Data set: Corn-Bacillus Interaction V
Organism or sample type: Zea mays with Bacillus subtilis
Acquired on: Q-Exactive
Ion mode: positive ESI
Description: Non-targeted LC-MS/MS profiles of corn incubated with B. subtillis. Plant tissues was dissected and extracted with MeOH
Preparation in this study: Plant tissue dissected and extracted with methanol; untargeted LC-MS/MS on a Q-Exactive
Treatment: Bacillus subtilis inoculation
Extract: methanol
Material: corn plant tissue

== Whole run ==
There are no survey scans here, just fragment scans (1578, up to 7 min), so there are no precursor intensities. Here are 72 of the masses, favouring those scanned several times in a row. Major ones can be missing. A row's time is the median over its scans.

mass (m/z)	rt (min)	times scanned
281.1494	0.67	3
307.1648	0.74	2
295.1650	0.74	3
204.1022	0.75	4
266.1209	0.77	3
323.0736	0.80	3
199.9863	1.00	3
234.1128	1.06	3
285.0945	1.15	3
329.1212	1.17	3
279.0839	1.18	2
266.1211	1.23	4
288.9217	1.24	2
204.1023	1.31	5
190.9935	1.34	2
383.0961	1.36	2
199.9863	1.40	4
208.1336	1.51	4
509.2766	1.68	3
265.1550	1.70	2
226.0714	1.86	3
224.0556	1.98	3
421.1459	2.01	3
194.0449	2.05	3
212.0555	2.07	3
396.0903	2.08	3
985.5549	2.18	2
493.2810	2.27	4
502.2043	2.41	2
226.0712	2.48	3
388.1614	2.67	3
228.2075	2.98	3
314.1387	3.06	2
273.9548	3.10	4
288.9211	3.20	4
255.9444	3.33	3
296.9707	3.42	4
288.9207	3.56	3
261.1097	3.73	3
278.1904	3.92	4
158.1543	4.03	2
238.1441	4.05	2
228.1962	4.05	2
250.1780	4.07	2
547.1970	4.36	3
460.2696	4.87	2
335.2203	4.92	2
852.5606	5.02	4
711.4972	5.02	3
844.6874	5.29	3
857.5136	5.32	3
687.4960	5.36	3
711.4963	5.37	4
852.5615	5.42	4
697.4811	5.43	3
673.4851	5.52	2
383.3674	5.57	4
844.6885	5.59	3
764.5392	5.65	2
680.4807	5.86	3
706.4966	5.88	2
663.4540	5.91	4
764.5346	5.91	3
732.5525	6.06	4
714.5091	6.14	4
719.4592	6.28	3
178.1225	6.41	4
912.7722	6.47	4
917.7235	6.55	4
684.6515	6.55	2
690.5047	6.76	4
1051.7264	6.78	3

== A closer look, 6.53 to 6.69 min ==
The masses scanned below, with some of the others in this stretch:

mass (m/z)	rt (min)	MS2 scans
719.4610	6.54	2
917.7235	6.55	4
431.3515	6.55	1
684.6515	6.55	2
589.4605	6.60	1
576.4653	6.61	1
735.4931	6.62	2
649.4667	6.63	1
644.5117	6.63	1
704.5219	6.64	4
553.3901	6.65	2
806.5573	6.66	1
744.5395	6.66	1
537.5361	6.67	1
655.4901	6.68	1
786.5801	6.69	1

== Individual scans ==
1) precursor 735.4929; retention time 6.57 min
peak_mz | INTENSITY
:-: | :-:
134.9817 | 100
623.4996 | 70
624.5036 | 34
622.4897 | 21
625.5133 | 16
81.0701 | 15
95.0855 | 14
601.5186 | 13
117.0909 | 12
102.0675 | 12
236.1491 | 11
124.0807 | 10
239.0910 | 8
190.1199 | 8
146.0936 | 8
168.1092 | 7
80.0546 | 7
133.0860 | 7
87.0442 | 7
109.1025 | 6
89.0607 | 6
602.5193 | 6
Ion formula probably C40H73NaO8P+. This ion alone may not settle the call. (p = 0.88).
Peak assignments: 81.0701 C6H9+ | 87.0442 C4H7O2+ | 95.0855 C7H11+ | 117.0909 C6H13O2+ | 134.9817 CH5NaO4P+ | 239.0910 C12H15O5+

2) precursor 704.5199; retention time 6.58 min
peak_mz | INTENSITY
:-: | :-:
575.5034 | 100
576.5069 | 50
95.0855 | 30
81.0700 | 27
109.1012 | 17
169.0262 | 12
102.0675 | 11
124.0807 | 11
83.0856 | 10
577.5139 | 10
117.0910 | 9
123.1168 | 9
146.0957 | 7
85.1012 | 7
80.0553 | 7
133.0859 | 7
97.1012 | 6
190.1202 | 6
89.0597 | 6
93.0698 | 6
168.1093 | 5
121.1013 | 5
Likely formula C38H71O8P ([M+NH4]+, ion C38H75NO8P+). (p = 0.94). Class: Glycerophospholipids.
Peak assignments: 81.0700 C6H9+ | 83.0856 C6H11+ | 85.1012 C6H13+ | 93.0698 C7H9+ | 95.0855 C7H11+ | 97.1012 C7H13+ | 109.1012 C8H13+ | 117.0910 C6H13O2+ | 121.1013 C9H13+ | 123.1168 C9H15+ | 169.0262 C4H10O5P+ | 575.5034 C37H67O4+

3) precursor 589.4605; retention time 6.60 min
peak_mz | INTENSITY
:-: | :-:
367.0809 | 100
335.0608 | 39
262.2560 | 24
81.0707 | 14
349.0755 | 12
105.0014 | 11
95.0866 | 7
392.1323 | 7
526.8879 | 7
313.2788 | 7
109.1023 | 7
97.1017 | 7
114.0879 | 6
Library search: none. No confident formula. Fragments with one fitting formula: 97.1017 C7H13+, 81.0707 C6H9+.

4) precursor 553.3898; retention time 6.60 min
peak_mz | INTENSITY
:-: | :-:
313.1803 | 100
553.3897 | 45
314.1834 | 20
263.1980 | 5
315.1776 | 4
Likely formula C30H58O5S ([M+Na]+, ion C30H58NaO5S+). (p = 0.71).
Peak assignments: 263.1980 C15H28NaO2+ | 313.1803 C15H30NaO3S+ | 553.3897 C30H58NaO5S+ (precursor)
Possible structures for C30H58O5S [M+Na]+ (probability): Didodecyl 3,3'-sulphinylbispropionate, CCCCCCCCCCCCOC(=O)CC[S+]([O-])CCC(=O)OCCCCCCCCCCCC 37% | none of these 63%

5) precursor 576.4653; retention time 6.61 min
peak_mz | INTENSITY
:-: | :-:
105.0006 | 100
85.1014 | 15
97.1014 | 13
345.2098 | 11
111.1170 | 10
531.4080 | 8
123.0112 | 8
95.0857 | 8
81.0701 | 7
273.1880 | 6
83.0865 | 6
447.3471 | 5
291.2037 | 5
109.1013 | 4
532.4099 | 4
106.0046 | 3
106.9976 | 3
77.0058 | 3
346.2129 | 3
Likely formula C32H62O5S ([M+NH4]+, ion C32H66NO5S+). (p = 0.81). Class: Carboxylic acids and derivatives.
Peak assignments: 81.0701 C6H9+ | 83.0865 C6H11+ | 85.1014 C6H13+ | 95.0857 C7H11+ | 97.1014 C7H13+ | 105.0006 C3H5O2S+ | 111.1170 C8H15+ | 123.0112 C3H7O3S+ | 273.1880 C15H29O2S+ | 531.4080 C30H59O5S+ (C2H7N lost)
Possible structures for C32H62O5S [M+NH4]+ (probability): CCCCCCCCCCCCCCOC(=O)CCS(=O)CCC(=O)OCCCCCCCCCCCC (in silico) 19% | none of these 81%

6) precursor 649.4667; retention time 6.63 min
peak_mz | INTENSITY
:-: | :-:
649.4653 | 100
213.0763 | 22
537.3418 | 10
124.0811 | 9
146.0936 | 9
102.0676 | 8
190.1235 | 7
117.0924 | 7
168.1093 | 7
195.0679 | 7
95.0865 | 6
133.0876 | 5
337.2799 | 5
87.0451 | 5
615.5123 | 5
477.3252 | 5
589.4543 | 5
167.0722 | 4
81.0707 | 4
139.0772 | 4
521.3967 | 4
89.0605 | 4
Ion formula C36H66NaO8+; adduct and structure open. A better scan would help confirm this.

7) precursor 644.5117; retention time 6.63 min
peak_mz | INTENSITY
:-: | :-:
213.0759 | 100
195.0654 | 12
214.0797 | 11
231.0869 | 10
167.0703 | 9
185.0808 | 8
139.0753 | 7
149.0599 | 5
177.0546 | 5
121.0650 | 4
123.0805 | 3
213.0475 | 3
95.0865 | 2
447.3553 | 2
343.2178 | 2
Likely formula C36H66O8 ([M+NH4]+, ion C36H70NO8+). (p = 0.78).
Peak assignments: 139.0753 C8H11O2+ | 149.0599 C9H9O2+ | 167.0703 C9H11O3+ | 177.0546 C10H9O3+ | 185.0808 C9H13O4+ | 195.0654 C10H11O4+ | 213.0759 C10H13O5+ | 231.0869 C10H15O6+

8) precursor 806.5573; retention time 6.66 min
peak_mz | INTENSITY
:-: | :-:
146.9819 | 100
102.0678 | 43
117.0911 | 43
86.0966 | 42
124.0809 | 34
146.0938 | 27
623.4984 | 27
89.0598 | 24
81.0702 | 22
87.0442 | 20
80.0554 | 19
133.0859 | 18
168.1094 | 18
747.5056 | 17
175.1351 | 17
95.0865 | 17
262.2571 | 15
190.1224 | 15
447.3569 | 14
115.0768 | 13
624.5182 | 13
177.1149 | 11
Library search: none. No confident formula. Fragments with one fitting formula: 117.0911 C6H13O2+, 89.0598 C4H9O2+, 87.0442 C4H7O2+, 86.0966 C5H12N+, 81.0702 C6H9+. Often a marker: 89.0598 (polyethylene glycol unit), 86.0966 (leucine or isoleucine immonium); isomers are possible.

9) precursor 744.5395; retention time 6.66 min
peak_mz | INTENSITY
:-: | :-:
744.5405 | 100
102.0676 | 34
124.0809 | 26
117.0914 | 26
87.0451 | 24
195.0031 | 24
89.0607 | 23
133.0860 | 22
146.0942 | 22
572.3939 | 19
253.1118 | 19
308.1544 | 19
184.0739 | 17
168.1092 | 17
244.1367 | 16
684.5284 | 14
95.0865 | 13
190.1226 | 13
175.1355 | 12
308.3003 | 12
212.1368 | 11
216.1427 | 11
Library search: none. No confident formula. Fragments with one fitting formula: 133.0860 C6H13O3+, 117.0914 C6H13O2+. Often a marker: 133.0860 (polyethylene glycol unit); isomers are possible.

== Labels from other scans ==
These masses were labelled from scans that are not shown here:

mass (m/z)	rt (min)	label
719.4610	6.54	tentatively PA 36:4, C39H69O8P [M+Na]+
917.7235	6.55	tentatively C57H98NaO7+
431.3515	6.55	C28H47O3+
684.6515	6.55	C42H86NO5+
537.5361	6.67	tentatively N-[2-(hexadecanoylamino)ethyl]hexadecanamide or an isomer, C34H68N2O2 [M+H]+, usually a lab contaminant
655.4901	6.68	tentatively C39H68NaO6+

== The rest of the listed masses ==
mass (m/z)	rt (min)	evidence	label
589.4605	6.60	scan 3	unlabelled
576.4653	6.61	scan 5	probably C32H62O5S [M+NH4]+
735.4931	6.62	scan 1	tentatively C40H73NaO8P+
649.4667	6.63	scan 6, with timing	probably [M+Na]+ of the molecule that gives 644.5117 (C36H66O8)
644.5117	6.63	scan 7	probably C36H66O8 [M+NH4]+
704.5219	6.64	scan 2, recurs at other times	probably C38H71O8P [M+NH4]+ (perhaps background, or a peak's tail)
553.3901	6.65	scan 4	probably C30H58O5S [M+Na]+
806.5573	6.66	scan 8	unlabelled
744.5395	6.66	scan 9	unlabelled
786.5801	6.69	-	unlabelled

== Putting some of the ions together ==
- At 6.63 min, 2 masses probably come from one molecule, C36H66O8: 644.5117 [M+NH4]+ and 649.4667 [M+Na]+.